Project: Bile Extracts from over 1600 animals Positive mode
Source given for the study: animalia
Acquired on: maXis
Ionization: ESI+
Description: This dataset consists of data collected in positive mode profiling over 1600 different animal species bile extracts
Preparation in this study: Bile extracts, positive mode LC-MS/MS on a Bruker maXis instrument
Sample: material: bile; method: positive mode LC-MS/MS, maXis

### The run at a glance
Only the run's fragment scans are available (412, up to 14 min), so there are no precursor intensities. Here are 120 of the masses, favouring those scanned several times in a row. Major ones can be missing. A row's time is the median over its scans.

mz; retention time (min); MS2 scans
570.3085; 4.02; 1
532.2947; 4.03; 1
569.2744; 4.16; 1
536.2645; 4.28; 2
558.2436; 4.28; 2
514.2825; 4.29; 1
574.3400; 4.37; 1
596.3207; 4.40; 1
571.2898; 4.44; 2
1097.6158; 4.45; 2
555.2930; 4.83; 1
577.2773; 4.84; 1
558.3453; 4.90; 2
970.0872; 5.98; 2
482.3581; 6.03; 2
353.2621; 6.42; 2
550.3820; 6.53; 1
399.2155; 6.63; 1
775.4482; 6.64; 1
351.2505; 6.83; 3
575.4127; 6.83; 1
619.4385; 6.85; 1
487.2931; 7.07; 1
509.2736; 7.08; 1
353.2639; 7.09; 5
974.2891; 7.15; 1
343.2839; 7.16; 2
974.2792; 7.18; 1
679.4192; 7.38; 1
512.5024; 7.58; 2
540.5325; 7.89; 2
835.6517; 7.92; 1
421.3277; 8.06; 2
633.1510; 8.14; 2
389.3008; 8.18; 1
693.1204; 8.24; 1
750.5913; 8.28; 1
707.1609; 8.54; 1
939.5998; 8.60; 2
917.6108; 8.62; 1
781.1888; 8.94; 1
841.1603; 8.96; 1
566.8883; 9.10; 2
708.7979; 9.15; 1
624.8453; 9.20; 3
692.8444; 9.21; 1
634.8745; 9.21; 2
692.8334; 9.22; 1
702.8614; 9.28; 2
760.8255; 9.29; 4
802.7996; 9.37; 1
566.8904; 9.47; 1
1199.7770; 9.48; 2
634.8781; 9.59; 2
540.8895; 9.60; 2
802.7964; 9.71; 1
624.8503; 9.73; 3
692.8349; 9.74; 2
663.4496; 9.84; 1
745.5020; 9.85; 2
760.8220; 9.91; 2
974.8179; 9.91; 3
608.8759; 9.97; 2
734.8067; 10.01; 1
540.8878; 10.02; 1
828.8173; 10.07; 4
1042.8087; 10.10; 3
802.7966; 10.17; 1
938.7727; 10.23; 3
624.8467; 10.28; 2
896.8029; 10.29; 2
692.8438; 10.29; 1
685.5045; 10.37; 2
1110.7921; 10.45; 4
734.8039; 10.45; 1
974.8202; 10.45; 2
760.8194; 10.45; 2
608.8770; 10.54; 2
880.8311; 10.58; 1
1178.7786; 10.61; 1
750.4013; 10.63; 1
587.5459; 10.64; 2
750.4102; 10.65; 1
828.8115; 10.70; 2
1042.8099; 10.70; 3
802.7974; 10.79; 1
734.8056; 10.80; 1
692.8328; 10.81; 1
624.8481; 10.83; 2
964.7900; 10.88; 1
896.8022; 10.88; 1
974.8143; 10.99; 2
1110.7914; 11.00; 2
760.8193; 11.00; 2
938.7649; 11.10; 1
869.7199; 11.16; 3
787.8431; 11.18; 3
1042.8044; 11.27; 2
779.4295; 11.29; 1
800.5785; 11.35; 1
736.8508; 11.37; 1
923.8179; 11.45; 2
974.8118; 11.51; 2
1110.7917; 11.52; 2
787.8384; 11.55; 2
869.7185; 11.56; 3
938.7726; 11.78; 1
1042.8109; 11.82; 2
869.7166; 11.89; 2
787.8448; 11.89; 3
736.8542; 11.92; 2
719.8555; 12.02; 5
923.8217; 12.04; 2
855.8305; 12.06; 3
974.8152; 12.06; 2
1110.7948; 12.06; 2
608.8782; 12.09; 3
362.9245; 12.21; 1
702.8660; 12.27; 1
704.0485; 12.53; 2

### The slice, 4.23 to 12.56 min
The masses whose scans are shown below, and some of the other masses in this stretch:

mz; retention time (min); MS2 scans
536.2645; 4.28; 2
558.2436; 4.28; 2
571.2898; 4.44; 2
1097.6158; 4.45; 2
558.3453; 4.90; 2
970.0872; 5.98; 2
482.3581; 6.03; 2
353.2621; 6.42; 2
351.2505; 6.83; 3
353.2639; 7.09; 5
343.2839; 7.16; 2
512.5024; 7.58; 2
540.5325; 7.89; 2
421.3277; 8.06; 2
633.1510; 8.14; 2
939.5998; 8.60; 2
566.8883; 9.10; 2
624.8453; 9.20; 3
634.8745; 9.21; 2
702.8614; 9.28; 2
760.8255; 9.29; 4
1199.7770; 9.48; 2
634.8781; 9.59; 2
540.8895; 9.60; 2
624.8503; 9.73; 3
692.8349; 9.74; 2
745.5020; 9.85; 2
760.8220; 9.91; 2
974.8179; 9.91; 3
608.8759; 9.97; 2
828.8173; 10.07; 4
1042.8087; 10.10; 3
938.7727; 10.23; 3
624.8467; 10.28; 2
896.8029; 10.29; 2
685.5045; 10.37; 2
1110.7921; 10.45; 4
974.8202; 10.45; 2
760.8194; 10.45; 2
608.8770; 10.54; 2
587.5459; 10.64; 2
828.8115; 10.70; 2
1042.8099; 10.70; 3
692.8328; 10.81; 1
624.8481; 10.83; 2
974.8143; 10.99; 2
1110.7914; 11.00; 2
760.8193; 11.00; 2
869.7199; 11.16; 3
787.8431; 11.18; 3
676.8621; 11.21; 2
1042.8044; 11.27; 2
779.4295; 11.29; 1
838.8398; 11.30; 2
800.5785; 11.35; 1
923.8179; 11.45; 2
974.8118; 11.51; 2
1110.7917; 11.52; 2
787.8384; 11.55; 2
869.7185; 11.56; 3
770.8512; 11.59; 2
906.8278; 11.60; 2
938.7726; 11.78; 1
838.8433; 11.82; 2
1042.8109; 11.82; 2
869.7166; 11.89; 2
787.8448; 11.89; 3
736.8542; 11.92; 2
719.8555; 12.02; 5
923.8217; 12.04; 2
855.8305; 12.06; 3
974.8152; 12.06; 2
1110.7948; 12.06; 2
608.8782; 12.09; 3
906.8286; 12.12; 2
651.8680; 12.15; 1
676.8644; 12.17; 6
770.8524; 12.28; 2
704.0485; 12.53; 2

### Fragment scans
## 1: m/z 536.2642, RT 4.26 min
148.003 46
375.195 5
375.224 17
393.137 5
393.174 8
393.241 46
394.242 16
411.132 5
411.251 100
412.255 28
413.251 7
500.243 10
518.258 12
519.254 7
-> Level 2: C26H43NO7S | [M+Na]+ | CC(CCC(=O)NCCS(=O)(=O)O)C1CCC2C3C(O)CC4CC(=O)CCC4(C)C3CC(O)C12C A positional isomer or stereoisomer could give the same spectrum.
Peak formulas, by exact mass: 518.258 C26H41NNaO6S+ loss of H2O

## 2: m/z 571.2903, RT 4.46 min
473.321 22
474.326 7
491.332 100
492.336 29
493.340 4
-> Ion C27H48NaO9S+, likely [M+Na]+ of C27H48O9S; structure open. Estimated probability 0.99.
Peak formulas, by exact mass: 473.321 C27H46NaO5+ loss of H2O4S | 491.332 C27H48NaO6+ loss of SO3

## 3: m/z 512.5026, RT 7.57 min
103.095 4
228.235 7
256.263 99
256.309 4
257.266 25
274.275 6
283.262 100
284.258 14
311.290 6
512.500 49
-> Composition C32H66NO3+; not identified further. Estimated probability 0.94. Class: Fatty Acyls.
Peak formulas, by exact mass: 256.263 C16H34NO+ | 274.275 C16H36NO2+ | 283.262 C18H35O2+ | 284.258 C17H34NO2+ | 512.500 C32H66NO3+ precursor

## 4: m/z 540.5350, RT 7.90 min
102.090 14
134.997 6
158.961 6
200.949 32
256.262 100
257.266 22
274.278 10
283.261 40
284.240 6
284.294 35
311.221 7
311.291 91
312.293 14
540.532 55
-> Composition C34H70NO3+; not identified further. Estimated probability 0.99.
Peak formulas, by exact mass: 102.090 C5H12NO+ | 256.262 C16H34NO+ | 283.261 C18H35O2+ | 284.294 C18H38NO+ | 311.291 C20H39O2+ | 540.532 C34H70NO3+ precursor

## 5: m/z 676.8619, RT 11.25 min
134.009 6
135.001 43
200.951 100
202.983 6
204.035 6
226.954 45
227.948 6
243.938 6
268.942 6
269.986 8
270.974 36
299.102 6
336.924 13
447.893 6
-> Likely inorganic or metal-containing ion. Estimated probability 0.80.

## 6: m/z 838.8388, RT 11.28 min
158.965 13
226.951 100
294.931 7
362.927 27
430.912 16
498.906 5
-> Likely salt cluster ion. Estimated probability 0.89.

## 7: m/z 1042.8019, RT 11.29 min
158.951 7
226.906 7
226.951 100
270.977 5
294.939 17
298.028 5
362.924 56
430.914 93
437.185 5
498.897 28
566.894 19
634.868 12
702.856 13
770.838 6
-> Likely salt cluster ion. Estimated probability 0.95.

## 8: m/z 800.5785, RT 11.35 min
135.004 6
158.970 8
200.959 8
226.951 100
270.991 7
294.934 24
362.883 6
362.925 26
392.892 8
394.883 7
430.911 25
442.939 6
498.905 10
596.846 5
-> Ion formula probably C44H83NO9P+. This ion alone may not settle the call. Some main peaks are unassigned, so the spectrum may be mixed.

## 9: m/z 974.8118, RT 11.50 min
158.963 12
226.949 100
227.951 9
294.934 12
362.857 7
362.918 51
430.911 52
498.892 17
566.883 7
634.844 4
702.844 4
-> Ion formula probably C63H108NO6+. This scan alone may not settle the call. Some main peaks are unassigned, so the spectrum may be mixed.

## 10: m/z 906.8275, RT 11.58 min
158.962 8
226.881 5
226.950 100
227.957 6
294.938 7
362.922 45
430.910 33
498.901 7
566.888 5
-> Likely salt cluster ion. Estimated probability 0.90.

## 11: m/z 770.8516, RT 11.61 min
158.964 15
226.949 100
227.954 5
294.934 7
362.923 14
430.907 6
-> Likely salt cluster ion. Estimated probability 0.90.

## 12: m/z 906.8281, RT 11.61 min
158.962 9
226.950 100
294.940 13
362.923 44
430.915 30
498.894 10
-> Likely salt cluster ion. Estimated probability 0.90.

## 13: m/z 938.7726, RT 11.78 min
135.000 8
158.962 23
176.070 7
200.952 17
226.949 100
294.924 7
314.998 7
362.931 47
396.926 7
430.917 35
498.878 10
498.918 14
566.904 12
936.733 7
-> Probably not a sample metabolite as such: salt cluster ion, C10H17O27P2Na10K2+. This scan alone may not settle the call. Estimated probability 0.69.

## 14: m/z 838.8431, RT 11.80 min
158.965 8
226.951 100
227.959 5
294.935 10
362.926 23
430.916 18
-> Likely salt cluster ion. Estimated probability 0.89.

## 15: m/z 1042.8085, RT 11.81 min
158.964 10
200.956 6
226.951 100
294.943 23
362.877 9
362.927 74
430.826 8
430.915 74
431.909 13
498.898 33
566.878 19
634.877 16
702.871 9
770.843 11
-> Probably not a sample metabolite as such: salt cluster ion, C15H13O28F3Na15+. Estimated probability 0.95.

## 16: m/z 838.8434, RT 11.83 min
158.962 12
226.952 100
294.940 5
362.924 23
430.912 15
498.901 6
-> Likely salt cluster ion. Estimated probability 0.89.

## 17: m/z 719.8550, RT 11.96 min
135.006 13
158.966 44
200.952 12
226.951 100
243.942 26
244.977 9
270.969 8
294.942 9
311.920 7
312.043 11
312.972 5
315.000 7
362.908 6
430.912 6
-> Probably not a sample metabolite as such: salt cluster ion, C9H9NO21Na11+. This scan alone may not settle the call. Estimated probability 0.74.

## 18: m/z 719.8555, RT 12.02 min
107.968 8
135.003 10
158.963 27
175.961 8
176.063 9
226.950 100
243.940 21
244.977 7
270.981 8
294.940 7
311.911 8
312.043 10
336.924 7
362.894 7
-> Probably not a sample metabolite as such: salt cluster ion, C9H9NO21Na11+. This scan alone may not settle the call. Estimated probability 0.77.

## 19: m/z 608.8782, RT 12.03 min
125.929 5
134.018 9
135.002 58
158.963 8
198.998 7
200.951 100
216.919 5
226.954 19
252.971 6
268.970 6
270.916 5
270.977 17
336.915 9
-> Likely inorganic or metal-containing ion. Estimated probability 0.80.

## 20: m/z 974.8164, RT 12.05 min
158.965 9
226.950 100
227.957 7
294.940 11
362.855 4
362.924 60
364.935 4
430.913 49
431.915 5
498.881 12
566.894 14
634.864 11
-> Likely salt cluster ion. Estimated probability 0.65.

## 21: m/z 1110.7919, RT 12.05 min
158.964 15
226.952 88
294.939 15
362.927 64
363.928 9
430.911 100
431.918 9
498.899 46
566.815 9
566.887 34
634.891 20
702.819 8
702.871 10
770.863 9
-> Likely salt cluster ion. Estimated probability 0.90.

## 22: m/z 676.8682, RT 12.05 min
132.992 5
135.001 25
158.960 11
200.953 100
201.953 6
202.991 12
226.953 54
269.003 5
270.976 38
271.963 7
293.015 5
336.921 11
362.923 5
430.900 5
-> Likely inorganic or metal-containing ion. Estimated probability 0.80.

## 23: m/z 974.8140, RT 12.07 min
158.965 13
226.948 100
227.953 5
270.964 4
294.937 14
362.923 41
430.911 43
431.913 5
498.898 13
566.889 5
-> Likely salt cluster ion. Estimated probability 0.65.

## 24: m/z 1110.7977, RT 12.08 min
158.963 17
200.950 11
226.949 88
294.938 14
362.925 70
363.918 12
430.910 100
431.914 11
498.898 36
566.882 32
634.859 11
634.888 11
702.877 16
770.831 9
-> Probably not a sample metabolite as such: salt cluster ion, C16H12O28F6Na15+. This scan alone may not settle the call. Estimated probability 0.88.

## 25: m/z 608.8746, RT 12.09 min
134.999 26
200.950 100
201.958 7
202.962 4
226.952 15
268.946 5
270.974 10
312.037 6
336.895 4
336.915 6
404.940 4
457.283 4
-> Likely inorganic or metal-containing ion. Estimated probability 0.80.

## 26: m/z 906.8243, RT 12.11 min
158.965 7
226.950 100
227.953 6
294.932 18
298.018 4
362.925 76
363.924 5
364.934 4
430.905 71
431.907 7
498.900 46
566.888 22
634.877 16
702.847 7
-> Likely salt cluster ion. Estimated probability 0.90.

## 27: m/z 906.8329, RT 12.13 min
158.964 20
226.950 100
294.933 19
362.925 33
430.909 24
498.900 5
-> Probably not a sample metabolite as such: salt cluster ion, C13H9O22F6Na12+. This scan alone may not settle the call. Estimated probability 0.76.

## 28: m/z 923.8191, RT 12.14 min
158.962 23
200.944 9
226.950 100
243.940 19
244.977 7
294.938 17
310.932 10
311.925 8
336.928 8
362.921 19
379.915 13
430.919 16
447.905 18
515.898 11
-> Probably not a sample metabolite as such: salt cluster ion, C13H16NO24Na12K2+. This scan alone may not settle the call. Estimated probability 0.73.

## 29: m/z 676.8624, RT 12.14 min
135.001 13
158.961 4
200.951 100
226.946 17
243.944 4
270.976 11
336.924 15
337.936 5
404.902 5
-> Likely inorganic or metal-containing ion. Estimated probability 0.80.

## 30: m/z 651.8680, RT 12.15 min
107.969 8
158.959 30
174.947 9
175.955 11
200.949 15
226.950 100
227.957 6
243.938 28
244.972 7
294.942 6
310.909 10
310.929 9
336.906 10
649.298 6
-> Likely inorganic or metal-containing ion. Estimated probability 0.80.

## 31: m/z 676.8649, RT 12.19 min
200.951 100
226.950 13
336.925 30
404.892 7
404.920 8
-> Likely inorganic or metal-containing ion. Estimated probability 0.80.

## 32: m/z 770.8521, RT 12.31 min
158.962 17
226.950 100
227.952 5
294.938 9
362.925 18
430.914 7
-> Likely salt cluster ion. This scan alone may not settle the call. Estimated probability 0.88.

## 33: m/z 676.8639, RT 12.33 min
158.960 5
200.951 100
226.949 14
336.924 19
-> Likely inorganic or metal-containing ion. Estimated probability 0.80.

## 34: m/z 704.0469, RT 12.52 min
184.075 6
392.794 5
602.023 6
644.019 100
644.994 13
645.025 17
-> Best formula C18H20F3N3O23 as [M+H]+; not identified further.

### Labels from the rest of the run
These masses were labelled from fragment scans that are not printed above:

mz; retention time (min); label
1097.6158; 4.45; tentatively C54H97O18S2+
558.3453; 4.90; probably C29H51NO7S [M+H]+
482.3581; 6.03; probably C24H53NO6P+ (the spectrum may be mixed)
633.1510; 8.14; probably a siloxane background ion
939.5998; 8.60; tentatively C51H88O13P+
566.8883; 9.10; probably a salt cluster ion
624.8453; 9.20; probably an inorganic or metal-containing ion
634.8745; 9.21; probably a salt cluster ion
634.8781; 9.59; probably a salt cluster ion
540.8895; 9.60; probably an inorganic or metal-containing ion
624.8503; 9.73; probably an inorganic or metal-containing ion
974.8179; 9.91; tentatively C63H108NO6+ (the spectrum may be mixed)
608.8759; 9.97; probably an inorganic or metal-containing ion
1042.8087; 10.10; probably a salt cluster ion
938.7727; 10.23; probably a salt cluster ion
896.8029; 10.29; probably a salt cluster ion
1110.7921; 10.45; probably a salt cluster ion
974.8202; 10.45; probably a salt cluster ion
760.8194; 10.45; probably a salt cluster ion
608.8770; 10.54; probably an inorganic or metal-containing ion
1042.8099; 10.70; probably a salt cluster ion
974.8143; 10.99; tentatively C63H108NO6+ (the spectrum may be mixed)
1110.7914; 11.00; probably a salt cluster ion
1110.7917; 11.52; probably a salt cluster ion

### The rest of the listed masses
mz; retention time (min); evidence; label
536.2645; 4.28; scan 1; putatively CC(CCC(=O)NCCS(=O)(=O)O)C1CCC2C3C(O)CC4CC(=O)CCC4(C)C3CC(O)C12C, C26H43NO7S [M+Na]+
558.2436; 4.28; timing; probably [M+2Na-H]+ of the molecule that gives 536.2645 (C26H43NO7S)
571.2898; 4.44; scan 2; probably C27H48O9S [M+Na]+
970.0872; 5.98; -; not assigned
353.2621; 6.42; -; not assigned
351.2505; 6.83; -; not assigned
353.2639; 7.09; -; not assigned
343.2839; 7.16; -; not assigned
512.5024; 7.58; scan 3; C32H66NO3+
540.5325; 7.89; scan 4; C34H70NO3+
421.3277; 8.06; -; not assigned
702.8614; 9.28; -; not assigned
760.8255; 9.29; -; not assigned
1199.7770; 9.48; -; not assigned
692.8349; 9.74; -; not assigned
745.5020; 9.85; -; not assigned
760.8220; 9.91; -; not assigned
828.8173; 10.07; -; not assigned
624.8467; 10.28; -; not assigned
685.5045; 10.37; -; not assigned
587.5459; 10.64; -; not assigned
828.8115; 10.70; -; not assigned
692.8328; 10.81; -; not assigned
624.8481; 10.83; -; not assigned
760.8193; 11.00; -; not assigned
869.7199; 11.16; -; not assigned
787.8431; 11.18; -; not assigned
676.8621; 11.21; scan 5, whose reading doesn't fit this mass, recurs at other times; not assigned (perhaps background, or a peak's tail)
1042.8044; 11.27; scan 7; probably a salt cluster ion
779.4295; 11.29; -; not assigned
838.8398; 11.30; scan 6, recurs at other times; probably a salt cluster ion (perhaps background, or a peak's tail)
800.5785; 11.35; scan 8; tentatively C44H83NO9P+ (the spectrum may be mixed)
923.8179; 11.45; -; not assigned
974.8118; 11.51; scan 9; tentatively C63H108NO6+ (the spectrum may be mixed)
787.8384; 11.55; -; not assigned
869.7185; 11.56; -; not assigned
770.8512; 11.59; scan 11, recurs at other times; probably a salt cluster ion (perhaps background, or a peak's tail)
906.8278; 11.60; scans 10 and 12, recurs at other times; probably a salt cluster ion (perhaps background, or a peak's tail)
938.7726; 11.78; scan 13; probably a salt cluster ion
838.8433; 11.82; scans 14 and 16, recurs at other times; probably a salt cluster ion (perhaps background, or a peak's tail)
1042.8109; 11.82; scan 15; probably a salt cluster ion
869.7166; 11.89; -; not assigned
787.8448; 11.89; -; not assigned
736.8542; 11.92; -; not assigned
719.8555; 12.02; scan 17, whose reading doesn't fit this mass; not assigned
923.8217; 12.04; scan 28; probably a salt cluster ion
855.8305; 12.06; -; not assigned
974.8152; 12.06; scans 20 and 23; probably a salt cluster ion
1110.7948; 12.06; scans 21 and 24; probably a salt cluster ion
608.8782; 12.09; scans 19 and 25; probably an inorganic or metal-containing ion
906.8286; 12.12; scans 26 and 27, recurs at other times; probably a salt cluster ion (perhaps background, or a peak's tail)
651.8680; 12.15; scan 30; probably an inorganic or metal-containing ion
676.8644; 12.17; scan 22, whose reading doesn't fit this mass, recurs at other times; not assigned (perhaps background, or a peak's tail)
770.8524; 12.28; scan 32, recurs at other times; probably a salt cluster ion (perhaps background, or a peak's tail)
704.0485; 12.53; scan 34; probably C18H20F3N3O23 [M+H]+

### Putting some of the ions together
- At 4.28 min, 2 masses probably come from one molecule, putatively CC(CCC(=O)NCCS(=O)(=O)O)C1CCC2C3C(O)CC4CC(=O)CCC4(C)C3CC(O)C12C (C26H43NO7S): 536.2645 [M+Na]+ and 558.2436 [M+2Na-H]+.